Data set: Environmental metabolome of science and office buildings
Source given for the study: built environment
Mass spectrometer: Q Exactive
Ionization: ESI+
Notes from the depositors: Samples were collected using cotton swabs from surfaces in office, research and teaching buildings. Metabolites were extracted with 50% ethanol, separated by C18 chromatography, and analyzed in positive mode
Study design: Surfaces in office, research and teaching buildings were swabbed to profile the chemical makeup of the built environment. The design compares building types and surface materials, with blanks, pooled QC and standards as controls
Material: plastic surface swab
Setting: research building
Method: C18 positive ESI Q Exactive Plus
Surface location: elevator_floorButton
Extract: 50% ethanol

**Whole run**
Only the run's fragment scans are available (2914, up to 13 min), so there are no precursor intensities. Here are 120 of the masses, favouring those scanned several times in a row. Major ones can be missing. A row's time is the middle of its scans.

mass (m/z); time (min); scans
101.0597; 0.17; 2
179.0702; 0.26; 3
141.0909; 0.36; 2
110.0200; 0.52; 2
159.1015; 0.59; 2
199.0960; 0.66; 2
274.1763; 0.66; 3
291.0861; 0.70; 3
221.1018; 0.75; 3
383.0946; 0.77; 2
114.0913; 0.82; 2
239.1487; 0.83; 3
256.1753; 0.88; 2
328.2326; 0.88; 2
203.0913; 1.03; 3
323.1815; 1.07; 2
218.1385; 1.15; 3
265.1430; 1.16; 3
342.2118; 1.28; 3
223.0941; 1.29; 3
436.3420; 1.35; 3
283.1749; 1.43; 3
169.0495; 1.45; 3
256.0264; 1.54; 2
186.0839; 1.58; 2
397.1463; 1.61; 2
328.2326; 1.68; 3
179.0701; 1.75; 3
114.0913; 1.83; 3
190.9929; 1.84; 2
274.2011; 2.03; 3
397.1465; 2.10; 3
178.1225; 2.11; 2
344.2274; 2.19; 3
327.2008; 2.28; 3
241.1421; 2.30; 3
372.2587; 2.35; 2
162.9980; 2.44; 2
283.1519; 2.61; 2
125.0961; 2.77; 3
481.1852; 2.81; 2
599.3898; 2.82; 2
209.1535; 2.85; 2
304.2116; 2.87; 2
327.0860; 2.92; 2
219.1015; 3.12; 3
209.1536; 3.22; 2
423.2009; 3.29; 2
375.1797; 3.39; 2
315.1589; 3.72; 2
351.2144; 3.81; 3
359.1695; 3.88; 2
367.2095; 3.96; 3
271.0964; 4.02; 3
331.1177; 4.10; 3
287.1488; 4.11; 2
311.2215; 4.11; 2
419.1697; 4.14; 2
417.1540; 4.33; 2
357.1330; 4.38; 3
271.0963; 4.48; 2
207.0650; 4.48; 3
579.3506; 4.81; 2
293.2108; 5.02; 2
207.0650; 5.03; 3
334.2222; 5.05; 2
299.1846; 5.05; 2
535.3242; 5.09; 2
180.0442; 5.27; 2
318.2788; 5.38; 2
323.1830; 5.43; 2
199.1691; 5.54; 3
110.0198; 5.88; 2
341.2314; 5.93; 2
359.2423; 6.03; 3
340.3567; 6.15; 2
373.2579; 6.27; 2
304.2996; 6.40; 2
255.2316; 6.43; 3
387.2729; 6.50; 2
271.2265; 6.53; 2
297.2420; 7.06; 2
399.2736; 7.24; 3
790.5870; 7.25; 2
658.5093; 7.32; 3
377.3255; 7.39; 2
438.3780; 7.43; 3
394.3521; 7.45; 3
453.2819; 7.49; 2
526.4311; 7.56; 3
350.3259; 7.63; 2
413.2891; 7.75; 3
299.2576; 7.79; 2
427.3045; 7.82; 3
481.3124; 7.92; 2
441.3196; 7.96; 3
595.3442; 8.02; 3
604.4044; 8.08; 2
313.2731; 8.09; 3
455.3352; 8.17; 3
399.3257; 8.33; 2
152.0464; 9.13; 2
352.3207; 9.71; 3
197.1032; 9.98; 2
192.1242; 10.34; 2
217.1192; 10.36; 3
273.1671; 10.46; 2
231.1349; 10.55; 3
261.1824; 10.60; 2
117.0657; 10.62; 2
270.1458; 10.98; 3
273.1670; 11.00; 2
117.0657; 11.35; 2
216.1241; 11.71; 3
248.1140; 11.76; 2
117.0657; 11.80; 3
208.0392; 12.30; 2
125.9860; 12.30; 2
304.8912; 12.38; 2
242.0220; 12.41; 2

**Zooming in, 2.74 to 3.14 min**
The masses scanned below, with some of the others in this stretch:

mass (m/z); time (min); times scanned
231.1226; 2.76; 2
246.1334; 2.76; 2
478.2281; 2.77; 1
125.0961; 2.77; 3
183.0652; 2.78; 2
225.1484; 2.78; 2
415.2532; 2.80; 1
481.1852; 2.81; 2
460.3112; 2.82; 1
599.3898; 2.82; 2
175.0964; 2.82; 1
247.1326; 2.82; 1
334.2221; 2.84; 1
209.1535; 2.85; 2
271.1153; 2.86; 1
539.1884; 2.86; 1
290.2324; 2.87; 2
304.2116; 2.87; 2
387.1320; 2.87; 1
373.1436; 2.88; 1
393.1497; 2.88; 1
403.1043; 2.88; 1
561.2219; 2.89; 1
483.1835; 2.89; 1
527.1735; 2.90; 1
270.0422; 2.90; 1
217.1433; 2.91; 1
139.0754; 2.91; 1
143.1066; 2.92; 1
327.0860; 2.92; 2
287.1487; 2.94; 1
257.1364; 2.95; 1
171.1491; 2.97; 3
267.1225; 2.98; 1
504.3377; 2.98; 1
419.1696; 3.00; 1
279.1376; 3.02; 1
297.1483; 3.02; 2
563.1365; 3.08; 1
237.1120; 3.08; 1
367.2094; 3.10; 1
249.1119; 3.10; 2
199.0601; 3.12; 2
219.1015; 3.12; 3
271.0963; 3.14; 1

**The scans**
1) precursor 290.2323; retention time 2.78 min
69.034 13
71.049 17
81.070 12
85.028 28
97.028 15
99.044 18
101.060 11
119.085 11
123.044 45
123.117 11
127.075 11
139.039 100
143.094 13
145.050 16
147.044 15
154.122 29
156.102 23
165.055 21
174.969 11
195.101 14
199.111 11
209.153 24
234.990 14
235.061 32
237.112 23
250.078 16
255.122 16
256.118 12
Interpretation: Low-mass fragments fit 101.060 C5H9O2+, 85.028 C4H5O2+, 81.070 C6H9+, 71.049 C4H7O+, 69.034 C4H5O+.

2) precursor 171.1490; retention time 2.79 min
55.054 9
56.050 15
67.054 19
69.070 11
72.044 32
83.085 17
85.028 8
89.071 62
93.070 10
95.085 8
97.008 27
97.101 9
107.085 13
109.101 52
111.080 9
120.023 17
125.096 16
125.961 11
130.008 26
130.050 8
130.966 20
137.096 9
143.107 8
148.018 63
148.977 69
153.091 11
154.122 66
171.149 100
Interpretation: Likely formula C9H18N2O ([M+H]+, ion C9H19N2O+). This scan alone may not settle the call. (p = 0.81).
Candidates for C9H20N2O2 [M+H-H2O]+, with the chance of each:
7,8-diaminononanoic acid, CC(N)C(N)CCCCCC(=O)O, p=0.15
something else, p=0.85
Peaks:
55.054 C4H7+ (loss of C5H12N2O)
56.050 C3H6N+ (loss of C6H13NO)
67.054 C5H7+ (loss of C4H12N2O)
69.070 C5H9+ (loss of C4H10N2O)
72.044 C3H6NO+ (loss of C6H13N)
83.085 C6H11+ (loss of C3H8N2O)
89.071 C3H9N2O+ (loss of C6H10)
93.070 C7H9+
95.085 C7H11+ (loss of C2H8N2O)
97.101 C7H13+ (loss of C2H6N2O)
107.085 C8H11+
109.101 C8H13+ (loss of CH6N2O)
111.080 C7H11O+ (loss of C2H8N2)
125.096 C8H13O+ (loss of CH6N2)
154.122 C9H16NO+ (loss of NH3)
171.149 precursor

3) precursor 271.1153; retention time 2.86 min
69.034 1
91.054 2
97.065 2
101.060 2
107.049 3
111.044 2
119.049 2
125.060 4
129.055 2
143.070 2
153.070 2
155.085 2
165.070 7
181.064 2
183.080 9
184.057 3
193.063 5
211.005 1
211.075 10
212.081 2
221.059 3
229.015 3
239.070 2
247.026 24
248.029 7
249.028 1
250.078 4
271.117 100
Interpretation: Low-mass fragments fit 155.085 C12H11+, 143.070 C7H11O3+, 129.055 C6H9O3+, 107.049 C7H7O+, 101.060 C5H9O2+, 97.065 C6H9O+, 91.054 C7H7+, 69.034 C4H5O+.

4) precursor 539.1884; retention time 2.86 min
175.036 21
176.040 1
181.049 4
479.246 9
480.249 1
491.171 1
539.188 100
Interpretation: Likely formula C27H32O10 ([M+Na]+, ion C27H32NaO10+). (p = 0.74).
Candidates for C27H32O10 [M+Na]+, with the chance of each:
COc1cc(C(O)C(CO)Oc2ccc(C(O)C(CO)c3ccc(O)c(OC)c3)cc2OC)ccc1O, p=0.24
something else, p=0.76
Peaks:
175.036 C8H8NaO3+
181.049 C9H9O4+
539.188 precursor

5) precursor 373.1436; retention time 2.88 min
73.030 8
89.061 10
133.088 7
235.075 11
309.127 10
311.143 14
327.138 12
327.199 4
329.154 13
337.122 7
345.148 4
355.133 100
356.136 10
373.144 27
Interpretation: Formula only (level 4): ion C24H21O4+; adduct uncertain.
Peaks:
235.075 C16H11O2+ (loss of C8H10O2)
309.127 C23H17O+ (loss of CH2O2 + H2O)
311.143 C23H19O+ (loss of CH2O3)
327.138 C23H19O2+ (loss of CH2O2)
329.154 C23H21O2+ (loss of CO2)
337.122 C24H17O2+ (loss of 2 H2O)
345.148 C23H21O3+ (loss of CO)
355.133 C24H19O3+ (loss of H2O)
373.144 precursor

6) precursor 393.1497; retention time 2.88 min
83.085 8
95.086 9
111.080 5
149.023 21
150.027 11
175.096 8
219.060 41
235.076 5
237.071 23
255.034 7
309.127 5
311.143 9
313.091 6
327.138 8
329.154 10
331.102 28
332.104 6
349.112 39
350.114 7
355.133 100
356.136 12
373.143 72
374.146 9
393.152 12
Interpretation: Neutral losses: HF to 373.143. Low-mass fragments fit 111.080 C7H11O+, 95.086 C7H11+, 83.085 C6H11+.

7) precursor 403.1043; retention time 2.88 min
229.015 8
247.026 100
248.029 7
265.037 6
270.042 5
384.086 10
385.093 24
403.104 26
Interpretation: Likely iron adduct ion: FeC16H27O8+. (p = 0.64)

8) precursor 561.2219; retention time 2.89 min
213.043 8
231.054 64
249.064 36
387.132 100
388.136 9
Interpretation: Tentative formulas, best first: C23H37N4O10S+ 0.09.

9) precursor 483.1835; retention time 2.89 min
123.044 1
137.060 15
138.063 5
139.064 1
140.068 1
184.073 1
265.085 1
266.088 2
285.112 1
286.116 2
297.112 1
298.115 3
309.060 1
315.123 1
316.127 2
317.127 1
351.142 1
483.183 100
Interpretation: Likely formula C21H32O11 ([M+Na]+, ion C21H32NaO11+). This scan alone may not settle the call. (p = 0.88).
Peaks:
123.044 C7H7O2+
137.060 C8H9O2+
265.085 C17H13O3+
297.112 C18H17O4+
315.123 C18H19O5+
316.127 C16H21NaO5+•
351.142 C16H24NaO7+ (loss of C5H8O4)
483.183 precursor

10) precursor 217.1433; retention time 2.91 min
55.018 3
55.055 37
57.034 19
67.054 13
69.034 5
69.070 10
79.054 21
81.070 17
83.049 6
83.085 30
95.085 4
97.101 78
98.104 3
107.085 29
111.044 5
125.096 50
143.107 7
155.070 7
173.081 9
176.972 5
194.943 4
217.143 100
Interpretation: A weak lead: MG 8:0;O, C11H22O5, [M+H-H2O]+. (p = 0.78).
Peaks:
55.018 C3H3O+ (loss of C8H18O3)
55.055 C4H7+ (loss of C7H14O4)
57.034 C3H5O+ (loss of C8H16O3)
67.054 C5H7+ (loss of C6H14O4)
69.034 C4H5O+ (loss of C7H16O3)
69.070 C5H9+ (loss of C6H12O4)
79.054 C6H7+
81.070 C6H9+ (loss of C5H12O4)
83.049 C5H7O+ (loss of C6H14O3)
83.085 C6H11+ (loss of C5H10O4)
95.085 C7H11+ (loss of C4H10O4)
97.101 C7H13+ (loss of C4H8O4)
107.085 C8H11+
111.044 C6H7O2+
125.096 C8H13O+ (loss of C3H8O3)
143.107 C8H15O2+ (loss of C3H6O2)
155.070 C8H11O3+
173.081 C8H13O4+ (loss of C3H8)
217.143 precursor

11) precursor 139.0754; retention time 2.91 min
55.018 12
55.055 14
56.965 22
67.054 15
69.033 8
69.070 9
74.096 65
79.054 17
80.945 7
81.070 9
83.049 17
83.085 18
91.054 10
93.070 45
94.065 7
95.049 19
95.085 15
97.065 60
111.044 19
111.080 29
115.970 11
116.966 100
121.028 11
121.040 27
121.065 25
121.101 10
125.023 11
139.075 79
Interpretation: Ion formula C8H11O2+; adduct and structure open. (p = 1.00).
Peaks:
55.018 C3H3O+ (loss of C5H8O)
55.055 C4H7+ (loss of C4H4O2)
67.054 C5H7+ (loss of C3H4O2)
69.033 C4H5O+ (loss of C4H6O)
69.070 C5H9+ (loss of C3H2O2)
79.054 C6H7+ (loss of C2H4O2)
81.070 C6H9+ (loss of C2H2O2)
83.049 C5H7O+ (loss of C3H4O)
83.085 C6H11+ (loss of C2O2)
91.054 C7H7+ (loss of CH4O2)
93.070 C7H9+ (loss of CH2O2)
95.049 C6H7O+ (loss of C2H4O)
95.085 C7H11+ (loss of CO2)
97.065 C6H9O+ (loss of C2H2O)
111.044 C6H7O2+ (loss of C2H4)
111.080 C7H11O+ (loss of CO)
121.065 C8H9O+ (loss of H2O)
139.075 precursor

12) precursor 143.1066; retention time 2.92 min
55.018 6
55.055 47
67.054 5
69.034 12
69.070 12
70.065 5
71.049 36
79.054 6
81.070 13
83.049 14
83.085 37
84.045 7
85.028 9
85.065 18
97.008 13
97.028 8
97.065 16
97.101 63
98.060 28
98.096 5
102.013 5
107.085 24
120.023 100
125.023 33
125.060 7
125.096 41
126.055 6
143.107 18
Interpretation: Ion formula C8H15O2+; adduct and structure open. Possibly formed in the source. (p = 1.00).
Peaks:
55.018 C3H3O+ (loss of C5H12O)
55.055 C4H7+ (loss of C4H8O2)
67.054 C5H7+ (loss of C3H8O2)
69.034 C4H5O+ (loss of C4H10O)
69.070 C5H9+ (loss of C3H6O2)
71.049 C4H7O+ (loss of C4H8O)
79.054 C6H7+
81.070 C6H9+ (loss of C2H6O2)
83.049 C5H7O+ (loss of C3H8O)
83.085 C6H11+ (loss of C2H4O2)
85.028 C4H5O2+ (loss of C4H10)
85.065 C5H9O+ (loss of C3H6O)
97.065 C6H9O+ (loss of C2H6O)
97.101 C7H13+ (loss of CH2O2)
107.085 C8H11+ (loss of 2 H2O)
125.096 C8H13O+ (loss of H2O)
143.107 precursor

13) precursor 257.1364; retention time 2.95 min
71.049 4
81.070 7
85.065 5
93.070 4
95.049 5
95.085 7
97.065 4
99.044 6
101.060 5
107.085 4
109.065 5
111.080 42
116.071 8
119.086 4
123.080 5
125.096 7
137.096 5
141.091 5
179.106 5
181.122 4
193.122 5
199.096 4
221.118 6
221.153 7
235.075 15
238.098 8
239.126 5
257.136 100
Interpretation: A weak lead: MG 8:0;O, C11H22O5, [M+Na]+. This ion alone may not settle the call. (p = 0.52).
Peaks:
71.049 C4H7O+ (loss of C7H15NaO4)
81.070 C6H9+
85.065 C5H9O+ (loss of C6H13NaO4)
93.070 C7H9+
95.049 C6H7O+
95.085 C7H11+
97.065 C6H9O+
99.044 C5H7O2+
101.060 C5H9O2+ (loss of C6H13NaO3)
107.085 C8H11+
109.065 C7H9O+
111.080 C7H11O+
119.086 C9H11+
123.080 C8H11O+
125.096 C8H13O+
137.096 C9H13O+
141.091 C8H13O2+
179.106 C11H15O2+
181.122 C11H17O2+
239.126 C11H20NaO4+ (loss of H2O)
257.136 precursor

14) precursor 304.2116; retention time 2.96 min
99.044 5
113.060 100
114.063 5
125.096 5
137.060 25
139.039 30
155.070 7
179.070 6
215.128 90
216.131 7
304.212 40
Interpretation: Ion formula probably C15H30NO5+. This scan alone may not settle the call. (p = 0.73).
Candidates for C15H30NO5 [M]+, with the chance of each:
C[N+](C)(CCO)CCOC(=O)CCCCCCCC(=O)O (in silico), p=0.11
something else, p=0.89
Peaks:
99.044 C5H7O2+
113.060 C6H9O2+ (loss of C9H21NO3)
125.096 C8H13O+ (loss of C7H17NO4)
137.060 C8H9O2+
139.039 C7H7O3+
155.070 C8H11O3+
215.128 C11H19O4+ (loss of C4H11NO)
304.212 precursor

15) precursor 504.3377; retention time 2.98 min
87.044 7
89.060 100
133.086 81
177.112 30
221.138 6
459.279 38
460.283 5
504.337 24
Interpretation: Tentatively CCOCCOCCOCCOCCOCCOCCOCCOCCOCCOCCO (C22H46O11, [M+NH4]+). (p = 0.64). Likely class: Organooxygen compounds.
Candidates for C22H46O11 [M+NH4]+, with the chance of each:
CCOCCOCCOCCOCCOCCOCCOCCOCCOCCOCCO, p=0.64
OCCOCCOCCOCCOCCCCOCCOCCOCCOCCOCCO, p=0.03
something else, p=0.33
Peaks:
87.044 C4H7O2+
89.060 C4H9O2+
133.086 C6H13O3+
177.112 C8H17O4+
221.138 C10H21O5+
459.279 C20H43O11+ (loss of C2H7N)
504.337 precursor

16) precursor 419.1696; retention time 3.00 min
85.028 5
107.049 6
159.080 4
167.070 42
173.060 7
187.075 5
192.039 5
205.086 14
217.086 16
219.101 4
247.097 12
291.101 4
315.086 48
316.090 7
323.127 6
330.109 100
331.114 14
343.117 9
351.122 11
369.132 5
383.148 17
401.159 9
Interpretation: [M+H]+ of C22H26O8; probably syringaresinol, COc1cc(C2OCC3C(c4cc(OC)c(O)c(OC)c4)OCC23)cc(OC)c1O or a near isomer. (p = 0.80).
Candidates for C22H26O8 [M+H]+, with the chance of each:
syringaresinol, COc1cc(C2OCC3C(c4cc(OC)c(O)c(OC)c4)OCC23)cc(OC)c1O, p=0.43
something else, p=0.57
Peaks:
85.028 C4H5O2+
107.049 C7H7O+
159.080 C11H11O+
167.070 C9H11O3+
173.060 C11H9O2+
187.075 C12H11O2+
205.086 C12H13O3+
217.086 C13H13O3+
219.101 C13H15O3+
247.097 C14H15O4+ (loss of C8H12O4)
291.101 C19H15O3+
315.086 C17H15O6+ (loss of C5H12O2)
323.127 C20H19O4+
330.109 C18H18O6+•
343.117 C19H19O6+ (loss of C3H8O2)
351.122 C21H19O5+
369.132 C21H21O6+
383.148 C22H23O6+ (loss of 2 H2O)
401.159 C22H25O7+ (loss of H2O)

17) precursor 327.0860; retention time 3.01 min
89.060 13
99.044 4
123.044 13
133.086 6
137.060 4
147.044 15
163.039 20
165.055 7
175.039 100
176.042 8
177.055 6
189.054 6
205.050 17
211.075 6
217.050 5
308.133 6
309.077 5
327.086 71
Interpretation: Ion formula C18H15O6+; adduct and structure open. (p = 1.00).
Peaks:
99.044 C5H7O2+
123.044 C7H7O2+
137.060 C8H9O2+ (loss of C10H6O4)
147.044 C9H7O2+ (loss of C9H8O4)
163.039 C9H7O3+ (loss of C9H8O3)
165.055 C9H9O3+ (loss of C9H6O3)
175.039 C10H7O3+ (loss of C8H8O3)
177.055 C10H9O3+ (loss of C8H6O3)
189.054 C11H9O3+ (loss of C7H6O3)
205.050 C11H9O4+ (loss of C7H6O2)
211.075 C14H11O2+ (loss of C4H4O4)
217.050 C12H9O4+ (loss of C6H6O2)
327.086 precursor

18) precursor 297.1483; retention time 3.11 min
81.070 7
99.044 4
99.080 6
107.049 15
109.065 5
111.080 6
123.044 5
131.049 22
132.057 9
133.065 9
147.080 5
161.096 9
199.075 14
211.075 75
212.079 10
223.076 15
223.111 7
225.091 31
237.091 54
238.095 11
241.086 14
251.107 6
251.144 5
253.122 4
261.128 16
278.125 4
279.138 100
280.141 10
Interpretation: Ion formula C19H21O3+; adduct and structure open. (p = 1.00).
Peaks:
81.070 C6H9+
99.044 C5H7O2+ (loss of C14H14O)
99.080 C6H11O+ (loss of C13H10O2)
107.049 C7H7O+ (loss of C12H14O2)
109.065 C7H9O+ (loss of C12H12O2)
111.080 C7H11O+ (loss of C12H10O2)
123.044 C7H7O2+ (loss of C12H14O)
131.049 C9H7O+ (loss of C10H14O2)
133.065 C9H9O+ (loss of C10H12O2)
147.080 C10H11O+ (loss of C9H10O2)
161.096 C11H13O+ (loss of C8H8O2)
199.075 C13H11O2+ (loss of C6H10O)
211.075 C14H11O2+ (loss of C5H10O)
223.076 C15H11O2+ (loss of C4H10O)
223.111 C16H15O+ (loss of C3H6O2)
225.091 C15H13O2+ (loss of C4H8O)
237.091 C16H13O2+ (loss of C3H8O)
241.086 C15H13O3+ (loss of C4H8)
251.107 C17H15O2+ (loss of C2H6O)
253.122 C17H17O2+ (loss of C2H4O)
261.128 C19H17O+ (loss of 2 H2O)
279.138 C19H19O2+ (loss of H2O)

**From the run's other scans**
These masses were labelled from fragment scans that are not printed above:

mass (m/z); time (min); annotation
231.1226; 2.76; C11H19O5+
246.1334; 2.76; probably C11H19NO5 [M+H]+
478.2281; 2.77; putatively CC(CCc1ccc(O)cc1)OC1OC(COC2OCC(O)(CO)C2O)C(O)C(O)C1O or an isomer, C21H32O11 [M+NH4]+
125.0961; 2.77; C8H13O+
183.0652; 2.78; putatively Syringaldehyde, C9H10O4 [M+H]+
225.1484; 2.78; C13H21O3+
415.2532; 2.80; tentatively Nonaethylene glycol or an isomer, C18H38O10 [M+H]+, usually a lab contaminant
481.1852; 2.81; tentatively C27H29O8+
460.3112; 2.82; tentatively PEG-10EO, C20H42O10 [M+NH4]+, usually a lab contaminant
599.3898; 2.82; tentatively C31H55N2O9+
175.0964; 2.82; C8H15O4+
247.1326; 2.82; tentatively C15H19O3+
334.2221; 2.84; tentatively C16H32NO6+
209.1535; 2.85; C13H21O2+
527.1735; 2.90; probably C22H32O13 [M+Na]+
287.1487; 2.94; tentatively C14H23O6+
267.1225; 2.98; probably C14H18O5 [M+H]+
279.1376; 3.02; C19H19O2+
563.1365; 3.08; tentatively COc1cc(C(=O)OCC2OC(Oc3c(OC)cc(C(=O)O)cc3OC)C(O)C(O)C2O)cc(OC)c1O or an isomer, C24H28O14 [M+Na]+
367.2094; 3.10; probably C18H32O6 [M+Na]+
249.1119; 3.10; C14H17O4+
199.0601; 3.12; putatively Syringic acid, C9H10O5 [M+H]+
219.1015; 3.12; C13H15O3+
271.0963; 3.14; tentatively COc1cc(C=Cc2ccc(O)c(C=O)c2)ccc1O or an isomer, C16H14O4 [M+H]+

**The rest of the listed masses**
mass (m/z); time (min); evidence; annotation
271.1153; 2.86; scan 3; unknown
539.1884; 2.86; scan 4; probably C27H32O10 [M+Na]+
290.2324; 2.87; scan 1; unknown
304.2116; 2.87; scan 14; tentatively C15H30NO5+
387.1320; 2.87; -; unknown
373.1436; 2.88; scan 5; C24H21O4+
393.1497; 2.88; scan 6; unknown
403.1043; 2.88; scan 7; probably an iron adduct ion
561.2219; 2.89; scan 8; unknown
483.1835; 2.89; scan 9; probably C21H32O11 [M+Na]+
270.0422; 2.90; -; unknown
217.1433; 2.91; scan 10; tentatively MG 8:0;O, C11H22O5 [M+H-H2O]+
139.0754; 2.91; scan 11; C8H11O2+
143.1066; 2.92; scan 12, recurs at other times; C8H15O2+ (perhaps background, or a peak's tail)
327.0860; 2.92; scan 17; C18H15O6+
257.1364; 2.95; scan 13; tentatively MG 8:0;O, C11H22O5 [M+Na]+
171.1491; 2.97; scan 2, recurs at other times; probably C9H18N2O [M+H]+ (perhaps background, or a peak's tail)
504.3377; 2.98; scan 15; tentatively CCOCCOCCOCCOCCOCCOCCOCCOCCOCCOCCO, C22H46O11 [M+NH4]+, usually a lab contaminant
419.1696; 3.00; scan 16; likely syringaresinol or an isomer, C22H26O8 [M+H]+
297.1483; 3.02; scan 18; C19H21O3+
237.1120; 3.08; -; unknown